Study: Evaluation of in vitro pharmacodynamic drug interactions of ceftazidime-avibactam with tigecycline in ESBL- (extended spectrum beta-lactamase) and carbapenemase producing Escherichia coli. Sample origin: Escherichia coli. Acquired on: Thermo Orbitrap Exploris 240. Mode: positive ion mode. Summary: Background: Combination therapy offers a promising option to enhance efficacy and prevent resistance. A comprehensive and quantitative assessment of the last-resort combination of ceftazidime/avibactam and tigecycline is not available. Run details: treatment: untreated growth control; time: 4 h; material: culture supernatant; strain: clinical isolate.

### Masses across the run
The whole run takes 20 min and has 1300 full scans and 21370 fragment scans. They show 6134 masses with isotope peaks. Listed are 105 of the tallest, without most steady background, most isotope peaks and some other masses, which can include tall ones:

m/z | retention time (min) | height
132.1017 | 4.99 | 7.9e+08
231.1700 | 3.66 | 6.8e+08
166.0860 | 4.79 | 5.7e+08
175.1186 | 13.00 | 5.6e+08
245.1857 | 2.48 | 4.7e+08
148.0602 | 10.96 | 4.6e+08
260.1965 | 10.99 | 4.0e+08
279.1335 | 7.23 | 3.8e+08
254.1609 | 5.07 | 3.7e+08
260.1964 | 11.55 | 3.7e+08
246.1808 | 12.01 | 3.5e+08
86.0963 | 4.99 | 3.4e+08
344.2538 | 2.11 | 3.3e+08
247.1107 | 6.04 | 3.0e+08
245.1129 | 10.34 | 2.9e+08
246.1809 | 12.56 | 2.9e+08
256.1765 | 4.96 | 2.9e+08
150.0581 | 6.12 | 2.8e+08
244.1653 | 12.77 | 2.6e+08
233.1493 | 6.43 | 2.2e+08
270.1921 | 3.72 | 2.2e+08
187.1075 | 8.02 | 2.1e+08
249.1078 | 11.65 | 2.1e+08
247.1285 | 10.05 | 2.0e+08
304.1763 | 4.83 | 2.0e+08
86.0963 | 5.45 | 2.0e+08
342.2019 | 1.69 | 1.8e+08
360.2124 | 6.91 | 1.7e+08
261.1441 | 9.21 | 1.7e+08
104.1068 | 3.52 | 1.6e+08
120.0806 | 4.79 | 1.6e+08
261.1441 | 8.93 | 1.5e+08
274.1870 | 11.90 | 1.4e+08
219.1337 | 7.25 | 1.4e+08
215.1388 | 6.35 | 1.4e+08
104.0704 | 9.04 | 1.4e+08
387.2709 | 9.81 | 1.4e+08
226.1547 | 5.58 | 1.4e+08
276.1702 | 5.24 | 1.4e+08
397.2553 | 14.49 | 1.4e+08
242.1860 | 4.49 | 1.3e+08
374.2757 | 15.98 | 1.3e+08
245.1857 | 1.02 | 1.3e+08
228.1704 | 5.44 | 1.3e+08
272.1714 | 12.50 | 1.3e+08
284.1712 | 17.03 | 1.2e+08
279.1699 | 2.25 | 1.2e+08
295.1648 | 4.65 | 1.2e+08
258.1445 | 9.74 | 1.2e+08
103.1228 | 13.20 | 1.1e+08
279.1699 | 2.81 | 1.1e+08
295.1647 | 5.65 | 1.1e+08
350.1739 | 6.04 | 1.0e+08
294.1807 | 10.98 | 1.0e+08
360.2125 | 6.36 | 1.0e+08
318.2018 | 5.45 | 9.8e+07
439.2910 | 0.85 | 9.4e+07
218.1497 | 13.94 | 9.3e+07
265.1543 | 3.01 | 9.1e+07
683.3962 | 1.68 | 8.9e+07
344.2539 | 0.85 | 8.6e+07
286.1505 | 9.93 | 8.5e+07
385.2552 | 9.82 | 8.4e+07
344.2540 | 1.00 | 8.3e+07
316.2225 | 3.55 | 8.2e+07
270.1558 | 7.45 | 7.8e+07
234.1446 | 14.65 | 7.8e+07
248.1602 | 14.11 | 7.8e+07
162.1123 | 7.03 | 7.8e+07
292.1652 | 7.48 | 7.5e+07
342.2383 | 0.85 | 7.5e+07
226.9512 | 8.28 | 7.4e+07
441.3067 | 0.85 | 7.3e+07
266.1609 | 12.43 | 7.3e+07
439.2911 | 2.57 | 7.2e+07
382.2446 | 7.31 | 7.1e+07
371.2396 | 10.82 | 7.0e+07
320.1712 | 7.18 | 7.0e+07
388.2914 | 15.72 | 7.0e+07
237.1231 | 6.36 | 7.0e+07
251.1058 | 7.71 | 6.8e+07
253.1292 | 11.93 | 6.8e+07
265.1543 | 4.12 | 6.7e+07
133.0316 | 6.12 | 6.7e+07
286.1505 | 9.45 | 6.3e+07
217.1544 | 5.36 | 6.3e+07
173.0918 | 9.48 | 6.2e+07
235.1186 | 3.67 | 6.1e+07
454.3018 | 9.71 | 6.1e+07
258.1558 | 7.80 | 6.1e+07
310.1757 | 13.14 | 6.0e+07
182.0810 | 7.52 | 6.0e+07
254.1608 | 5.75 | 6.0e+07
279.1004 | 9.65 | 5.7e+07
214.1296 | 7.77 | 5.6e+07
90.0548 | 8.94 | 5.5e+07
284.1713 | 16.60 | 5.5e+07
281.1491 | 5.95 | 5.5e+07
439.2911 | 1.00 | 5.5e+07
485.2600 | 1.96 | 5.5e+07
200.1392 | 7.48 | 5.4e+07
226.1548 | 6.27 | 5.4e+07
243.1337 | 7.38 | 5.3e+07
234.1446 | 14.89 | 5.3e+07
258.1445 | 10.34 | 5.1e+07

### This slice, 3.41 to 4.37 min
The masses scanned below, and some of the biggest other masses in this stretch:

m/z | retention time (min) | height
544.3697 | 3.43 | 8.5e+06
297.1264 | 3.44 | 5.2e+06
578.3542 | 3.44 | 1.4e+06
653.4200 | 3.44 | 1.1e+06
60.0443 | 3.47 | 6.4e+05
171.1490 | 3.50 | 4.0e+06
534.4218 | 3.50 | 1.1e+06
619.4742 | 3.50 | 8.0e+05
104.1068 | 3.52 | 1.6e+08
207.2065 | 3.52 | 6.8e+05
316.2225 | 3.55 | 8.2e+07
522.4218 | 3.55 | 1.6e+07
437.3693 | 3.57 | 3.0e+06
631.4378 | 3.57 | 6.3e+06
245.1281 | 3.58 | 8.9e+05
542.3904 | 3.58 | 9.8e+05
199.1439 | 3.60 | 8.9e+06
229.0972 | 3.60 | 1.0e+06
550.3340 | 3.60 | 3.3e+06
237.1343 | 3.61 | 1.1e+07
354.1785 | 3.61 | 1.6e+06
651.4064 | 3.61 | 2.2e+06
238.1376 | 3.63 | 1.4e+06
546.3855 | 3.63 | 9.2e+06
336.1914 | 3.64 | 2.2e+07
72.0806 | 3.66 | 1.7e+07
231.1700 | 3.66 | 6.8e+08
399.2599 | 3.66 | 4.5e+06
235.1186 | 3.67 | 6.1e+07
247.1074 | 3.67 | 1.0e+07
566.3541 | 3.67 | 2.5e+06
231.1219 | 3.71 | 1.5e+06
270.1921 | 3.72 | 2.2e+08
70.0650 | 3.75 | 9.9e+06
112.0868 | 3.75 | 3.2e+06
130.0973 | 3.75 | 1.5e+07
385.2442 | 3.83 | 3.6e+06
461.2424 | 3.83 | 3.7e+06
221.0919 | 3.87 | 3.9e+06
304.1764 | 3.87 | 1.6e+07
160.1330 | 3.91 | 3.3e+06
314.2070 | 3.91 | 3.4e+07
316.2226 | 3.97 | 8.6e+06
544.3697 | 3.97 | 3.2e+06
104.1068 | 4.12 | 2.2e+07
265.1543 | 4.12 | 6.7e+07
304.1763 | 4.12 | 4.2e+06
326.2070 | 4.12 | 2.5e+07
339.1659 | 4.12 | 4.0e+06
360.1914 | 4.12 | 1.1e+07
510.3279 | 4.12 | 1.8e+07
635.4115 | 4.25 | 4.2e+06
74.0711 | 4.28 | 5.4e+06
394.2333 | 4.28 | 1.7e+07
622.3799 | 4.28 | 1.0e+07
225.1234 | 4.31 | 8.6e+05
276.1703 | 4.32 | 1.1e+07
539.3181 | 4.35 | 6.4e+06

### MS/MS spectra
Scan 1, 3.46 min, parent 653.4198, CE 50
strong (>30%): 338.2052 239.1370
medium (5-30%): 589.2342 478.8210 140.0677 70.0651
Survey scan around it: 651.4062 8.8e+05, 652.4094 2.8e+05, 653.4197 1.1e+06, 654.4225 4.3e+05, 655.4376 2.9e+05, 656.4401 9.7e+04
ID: Fragments: 338.2052 C15H29N3NaO4+, 239.1370 C10H20N2NaO3+, 140.0677 C5H11NNaO2+, 70.0651 C4H8N+. The ion is C30H58N6NaO8+.

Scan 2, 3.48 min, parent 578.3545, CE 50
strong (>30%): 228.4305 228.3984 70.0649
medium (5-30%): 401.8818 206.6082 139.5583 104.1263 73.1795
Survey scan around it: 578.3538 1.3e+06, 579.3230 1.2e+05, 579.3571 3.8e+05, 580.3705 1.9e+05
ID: Tentative composition C29H48N5O7+. A better scan would help confirm this. Much of the strong signal is not assigned to this ion.

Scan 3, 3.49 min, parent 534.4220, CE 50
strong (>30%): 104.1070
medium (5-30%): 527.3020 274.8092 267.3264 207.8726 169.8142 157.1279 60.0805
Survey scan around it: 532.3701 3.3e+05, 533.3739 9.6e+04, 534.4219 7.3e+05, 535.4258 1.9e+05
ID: Small ions: 104.1070 C5H14NO+, 60.0805 C3H10N+.

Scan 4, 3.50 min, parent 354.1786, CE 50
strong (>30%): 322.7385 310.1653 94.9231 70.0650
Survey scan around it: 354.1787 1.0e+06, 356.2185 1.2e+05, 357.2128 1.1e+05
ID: Likely CC(C)C(N)C(=O)NC(C(=O)NC(C(=O)O)C(C)C)C(C)C or a close isomer (C15H29N3O4, [M+K]+). Class: Polypeptides. Another ion of the same compound would help confirm this.

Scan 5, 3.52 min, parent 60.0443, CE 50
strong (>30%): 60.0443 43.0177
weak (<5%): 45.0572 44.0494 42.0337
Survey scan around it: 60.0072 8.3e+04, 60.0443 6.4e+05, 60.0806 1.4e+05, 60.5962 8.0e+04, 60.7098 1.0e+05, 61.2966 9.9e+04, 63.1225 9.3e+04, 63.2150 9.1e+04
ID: Precursor loses NH3 to 43.0177. Fragments: 43.0177 C2H3O+, 42.0337 C2H4N+. The ion is C2H6NO+. Class: Carboximidic acids and derivatives.

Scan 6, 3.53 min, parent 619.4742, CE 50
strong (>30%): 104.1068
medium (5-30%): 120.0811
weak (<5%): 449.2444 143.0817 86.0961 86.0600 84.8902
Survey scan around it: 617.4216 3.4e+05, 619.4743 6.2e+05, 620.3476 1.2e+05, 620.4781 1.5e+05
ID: Small ions: 120.0811 C8H10N+, 104.1068 C5H14NO+.

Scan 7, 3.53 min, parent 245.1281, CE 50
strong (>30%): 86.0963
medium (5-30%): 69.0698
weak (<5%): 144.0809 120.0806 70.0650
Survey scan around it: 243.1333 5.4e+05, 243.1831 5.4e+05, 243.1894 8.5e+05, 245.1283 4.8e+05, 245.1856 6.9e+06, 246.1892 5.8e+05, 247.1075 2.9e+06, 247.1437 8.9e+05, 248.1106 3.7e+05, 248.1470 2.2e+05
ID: Assigned ions: 86.0963 C5H12N+, 69.0698 C5H9+. Tentatively cyclo(L-Phe-D-Pro), O=C1NC(Cc2ccccc2)C(=O)N2CCCC12 or a related isomer (C14H16N2O2, [M+H]+). The spectrum may be mixed.
Chance of each structure for C14H16N2O2 [M+H]+:
  cyclo(L-Phe-D-Pro), O=C1NC(Cc2ccccc2)C(=O)N2CCCC12 0.33
  not listed 0.67

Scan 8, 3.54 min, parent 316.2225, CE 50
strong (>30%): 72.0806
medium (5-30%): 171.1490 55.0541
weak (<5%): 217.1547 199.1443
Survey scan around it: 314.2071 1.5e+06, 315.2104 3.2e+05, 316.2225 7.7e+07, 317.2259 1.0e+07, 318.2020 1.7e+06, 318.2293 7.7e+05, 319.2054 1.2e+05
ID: Likely CC(C)C(N)C(=O)NC(C(=O)NC(C(=O)O)C(C)C)C(C)C or a close isomer (C15H29N3O4, [M+H]+). Class: Polypeptides.

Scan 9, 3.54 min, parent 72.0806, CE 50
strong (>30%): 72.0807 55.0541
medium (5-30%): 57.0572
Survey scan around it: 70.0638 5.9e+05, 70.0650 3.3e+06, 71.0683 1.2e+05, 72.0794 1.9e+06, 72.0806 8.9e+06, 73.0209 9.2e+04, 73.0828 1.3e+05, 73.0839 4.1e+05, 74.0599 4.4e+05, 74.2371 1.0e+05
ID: Precursor loses NH3 to 55.0541. The ion is C4H10N+.

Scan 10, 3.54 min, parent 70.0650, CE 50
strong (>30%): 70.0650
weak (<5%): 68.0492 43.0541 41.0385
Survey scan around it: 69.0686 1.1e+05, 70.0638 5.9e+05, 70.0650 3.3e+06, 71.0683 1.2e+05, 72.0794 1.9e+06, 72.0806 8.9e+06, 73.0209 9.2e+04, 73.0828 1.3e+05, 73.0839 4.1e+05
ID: Precursor loses HCN to 43.0541. Fragments: 43.0541 C3H7+, 41.0385 C3H5+. The ion is C4H8N+.

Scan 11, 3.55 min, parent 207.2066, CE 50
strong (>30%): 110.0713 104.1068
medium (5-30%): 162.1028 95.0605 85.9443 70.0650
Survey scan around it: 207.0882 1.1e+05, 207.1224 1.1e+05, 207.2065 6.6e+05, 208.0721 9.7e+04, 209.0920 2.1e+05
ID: Assigned product ions: 104.1068 C5H14NO+, 70.0650 C4H8N+. Tentative composition C10H27N2O2+.

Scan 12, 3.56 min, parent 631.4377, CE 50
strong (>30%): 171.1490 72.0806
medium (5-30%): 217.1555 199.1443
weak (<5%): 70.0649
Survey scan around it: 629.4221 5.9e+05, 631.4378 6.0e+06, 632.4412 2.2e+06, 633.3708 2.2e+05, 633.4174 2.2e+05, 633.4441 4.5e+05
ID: Appears at about the same time as scan 8, and the two masses fit one molecule, C15H29N3O4, as [M+H]+ there and [2M+H]+ here. The ion is then C30H59N6O8+.

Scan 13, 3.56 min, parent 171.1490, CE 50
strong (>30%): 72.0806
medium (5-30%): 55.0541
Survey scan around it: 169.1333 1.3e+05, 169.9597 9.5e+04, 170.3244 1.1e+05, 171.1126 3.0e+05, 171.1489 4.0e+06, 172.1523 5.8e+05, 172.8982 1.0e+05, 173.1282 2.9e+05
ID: Comes out with scan 8, which has this ion among its fragments, so it may be a piece formed before the scan. Going by this scan only: Fragments: 72.0806 C4H10N+, 55.0541 C4H7+. C9H19N2O+; most likely C9H18N2O as [M+H]+. No structure assigned. Class: Carboxylic acids and derivatives.
Chance of each structure for C9H18N2O [M+H]+:
  CC(C)C(N)C(=O)N1CCCC1 0.27
  not listed 0.73

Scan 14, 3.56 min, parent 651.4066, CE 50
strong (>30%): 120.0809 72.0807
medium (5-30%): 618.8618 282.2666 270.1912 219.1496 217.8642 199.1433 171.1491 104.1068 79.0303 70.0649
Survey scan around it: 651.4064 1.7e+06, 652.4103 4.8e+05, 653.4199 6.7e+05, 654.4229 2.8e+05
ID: C32H55N6O8+; most likely C16H27N3O4 as [2M+H]+. No structure assigned. Another ion of the same compound would help confirm this.

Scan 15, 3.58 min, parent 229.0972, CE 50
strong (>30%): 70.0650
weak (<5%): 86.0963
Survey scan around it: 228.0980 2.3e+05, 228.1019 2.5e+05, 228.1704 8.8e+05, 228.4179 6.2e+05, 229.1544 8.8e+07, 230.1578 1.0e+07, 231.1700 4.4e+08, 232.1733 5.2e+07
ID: Tentative composition C13H13N2O2+. Another ion of the same compound would help confirm this. The spectrum may be mixed.

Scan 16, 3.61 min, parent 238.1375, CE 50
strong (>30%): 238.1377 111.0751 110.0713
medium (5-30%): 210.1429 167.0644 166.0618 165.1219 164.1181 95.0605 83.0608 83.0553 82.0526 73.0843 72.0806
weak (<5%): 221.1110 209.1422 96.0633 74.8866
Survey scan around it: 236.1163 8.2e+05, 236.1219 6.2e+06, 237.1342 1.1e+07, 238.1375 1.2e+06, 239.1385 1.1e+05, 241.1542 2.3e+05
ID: Precursor loses CO to 210.1429. C11H17N4O2+; most likely C11H16N4O2 as [M+H]+. No structure assigned. Class: Carboxylic acids and derivatives. What was isolated is the M+1 isotope of that ion.

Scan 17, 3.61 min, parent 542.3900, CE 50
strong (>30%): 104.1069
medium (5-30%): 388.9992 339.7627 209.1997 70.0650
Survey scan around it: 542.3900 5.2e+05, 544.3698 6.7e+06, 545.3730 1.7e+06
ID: Small ions: 104.1069 C5H14NO+, 70.0650 C4H8N+.

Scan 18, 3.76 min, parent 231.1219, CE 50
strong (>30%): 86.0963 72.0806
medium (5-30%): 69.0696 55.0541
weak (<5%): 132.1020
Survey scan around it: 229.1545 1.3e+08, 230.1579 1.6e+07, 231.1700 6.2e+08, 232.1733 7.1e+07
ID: Small ions: 86.0963 C5H12N+, 72.0806 C4H10N+, 69.0696 C5H9+, 55.0541 C4H7+. The spectrum may be mixed.

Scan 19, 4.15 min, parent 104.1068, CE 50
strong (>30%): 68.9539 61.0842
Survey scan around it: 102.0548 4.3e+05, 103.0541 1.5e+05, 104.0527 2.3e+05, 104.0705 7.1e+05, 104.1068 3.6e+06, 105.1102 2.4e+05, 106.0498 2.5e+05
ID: The ion is C5H14NO+. Another ion of the same compound would help confirm this. Much of the strong signal is not assigned to this ion.

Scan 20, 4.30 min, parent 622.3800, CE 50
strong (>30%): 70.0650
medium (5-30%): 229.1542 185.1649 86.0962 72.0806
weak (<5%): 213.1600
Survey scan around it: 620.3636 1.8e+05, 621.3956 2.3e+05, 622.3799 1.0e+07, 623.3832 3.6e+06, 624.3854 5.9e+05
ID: C31H52N5O8+ fits the precursor's mass; [M+H]+ of C31H51N5O8. Structure not assigned.

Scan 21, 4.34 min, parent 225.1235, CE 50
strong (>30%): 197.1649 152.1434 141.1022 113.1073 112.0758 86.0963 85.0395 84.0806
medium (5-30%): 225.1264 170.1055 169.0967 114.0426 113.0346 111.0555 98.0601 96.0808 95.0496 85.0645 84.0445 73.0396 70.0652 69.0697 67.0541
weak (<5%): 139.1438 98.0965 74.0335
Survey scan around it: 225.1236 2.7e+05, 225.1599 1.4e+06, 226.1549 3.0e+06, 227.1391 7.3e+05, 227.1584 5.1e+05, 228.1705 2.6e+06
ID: Fragments: 141.1022 C7H13N2O+, 86.0963 C5H12N+, 85.0395 C3H5N2O+, 84.0806 C5H10N+. Tentative composition C11H17N2O3+. The spectrum may be mixed.

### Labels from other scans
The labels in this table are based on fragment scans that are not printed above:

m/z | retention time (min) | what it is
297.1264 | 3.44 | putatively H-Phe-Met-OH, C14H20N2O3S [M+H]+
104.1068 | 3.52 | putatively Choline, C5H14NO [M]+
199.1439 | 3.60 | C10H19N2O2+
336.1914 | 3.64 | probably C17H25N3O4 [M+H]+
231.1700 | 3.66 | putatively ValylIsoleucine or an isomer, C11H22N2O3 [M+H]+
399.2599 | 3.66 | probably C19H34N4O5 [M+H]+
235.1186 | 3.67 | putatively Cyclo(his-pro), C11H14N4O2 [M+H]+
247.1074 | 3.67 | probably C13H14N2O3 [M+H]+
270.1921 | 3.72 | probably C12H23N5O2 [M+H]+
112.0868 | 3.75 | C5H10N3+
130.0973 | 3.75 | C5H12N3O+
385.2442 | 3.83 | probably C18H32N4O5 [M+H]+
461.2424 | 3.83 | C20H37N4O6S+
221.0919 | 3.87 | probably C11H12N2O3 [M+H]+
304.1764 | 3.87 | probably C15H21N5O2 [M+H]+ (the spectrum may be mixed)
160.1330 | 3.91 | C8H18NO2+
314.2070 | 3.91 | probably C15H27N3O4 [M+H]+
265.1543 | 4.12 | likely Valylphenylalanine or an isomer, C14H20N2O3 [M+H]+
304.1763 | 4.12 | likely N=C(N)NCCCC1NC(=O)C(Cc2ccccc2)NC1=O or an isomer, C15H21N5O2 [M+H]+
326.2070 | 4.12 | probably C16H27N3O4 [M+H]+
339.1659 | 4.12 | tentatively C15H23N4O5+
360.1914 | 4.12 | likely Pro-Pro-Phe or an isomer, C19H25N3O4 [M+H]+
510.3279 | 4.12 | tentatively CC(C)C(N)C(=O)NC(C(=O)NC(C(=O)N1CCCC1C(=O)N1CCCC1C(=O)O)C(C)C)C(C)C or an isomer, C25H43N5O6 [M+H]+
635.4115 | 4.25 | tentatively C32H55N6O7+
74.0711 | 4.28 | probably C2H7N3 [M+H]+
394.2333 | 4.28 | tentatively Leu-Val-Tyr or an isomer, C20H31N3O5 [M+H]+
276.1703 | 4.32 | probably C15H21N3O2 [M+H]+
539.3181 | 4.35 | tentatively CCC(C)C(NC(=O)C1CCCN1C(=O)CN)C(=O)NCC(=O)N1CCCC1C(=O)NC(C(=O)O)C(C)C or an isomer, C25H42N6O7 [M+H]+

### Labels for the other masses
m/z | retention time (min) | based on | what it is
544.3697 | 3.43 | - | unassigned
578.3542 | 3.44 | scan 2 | tentatively C29H48N5O7+ (the spectrum may be mixed)
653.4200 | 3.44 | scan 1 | C30H58N6NaO8+
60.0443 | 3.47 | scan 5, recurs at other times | C2H6NO+ (perhaps background, or a peak's tail)
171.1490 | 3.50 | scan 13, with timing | C9H19N2O+, probably an in-source fragment of the molecule that gives 316.2225 (likely CC(C)C(N)C(=O)NC(C(=O)NC(C(=O)O)C(C)C)C(C)C or an isomer)
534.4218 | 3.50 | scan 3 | unassigned
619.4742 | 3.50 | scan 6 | unassigned
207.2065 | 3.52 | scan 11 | tentatively C10H27N2O2+
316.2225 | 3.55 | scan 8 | likely CC(C)C(N)C(=O)NC(C(=O)NC(C(=O)O)C(C)C)C(C)C or an isomer, C15H29N3O4 [M+H]+
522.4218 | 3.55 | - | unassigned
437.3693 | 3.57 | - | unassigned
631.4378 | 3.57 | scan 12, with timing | probably [2M+H]+ of the molecule that gives 316.2225 (likely CC(C)C(N)C(=O)NC(C(=O)NC(C(=O)O)C(C)C)C(C)C or an isomer)
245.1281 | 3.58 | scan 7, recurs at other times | tentatively cyclo(L-Phe-D-Pro) or an isomer, C14H16N2O2 [M+H]+ (the spectrum may be mixed) (perhaps background, or a peak's tail)
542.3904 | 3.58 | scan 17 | unassigned
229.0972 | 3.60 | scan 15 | tentatively C13H13N2O2+ (the spectrum may be mixed)
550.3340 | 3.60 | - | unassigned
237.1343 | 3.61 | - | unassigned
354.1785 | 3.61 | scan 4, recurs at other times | likely CC(C)C(N)C(=O)NC(C(=O)NC(C(=O)O)C(C)C)C(C)C or an isomer, C15H29N3O4 [M+K]+ (perhaps background, or a peak's tail)
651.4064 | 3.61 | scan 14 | probably C16H27N3O4 [2M+H]+
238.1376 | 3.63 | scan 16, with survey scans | probably an isotope peak of 237.1343
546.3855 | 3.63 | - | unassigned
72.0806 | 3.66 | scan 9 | C4H10N+
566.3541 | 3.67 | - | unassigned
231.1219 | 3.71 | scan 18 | unassigned
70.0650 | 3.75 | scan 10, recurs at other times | C4H8N+ (perhaps background, or a peak's tail)
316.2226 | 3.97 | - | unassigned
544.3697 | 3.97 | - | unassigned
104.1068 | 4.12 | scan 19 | probably C5H14NO+ (the spectrum may be mixed)
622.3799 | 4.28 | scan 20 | probably C31H51N5O8 [M+H]+
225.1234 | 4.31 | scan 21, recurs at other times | tentatively C11H17N2O3+ (the spectrum may be mixed) (perhaps background, or a peak's tail)

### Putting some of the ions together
- At 3.55 min, 3 masses probably come from one molecule, likely CC(C)C(N)C(=O)NC(C(=O)NC(C(=O)O)C(C)C)C(C)C or an isomer (C15H29N3O4): 316.2225 [M+H]+, 631.4378 [2M+H]+ and 171.1490 fragment.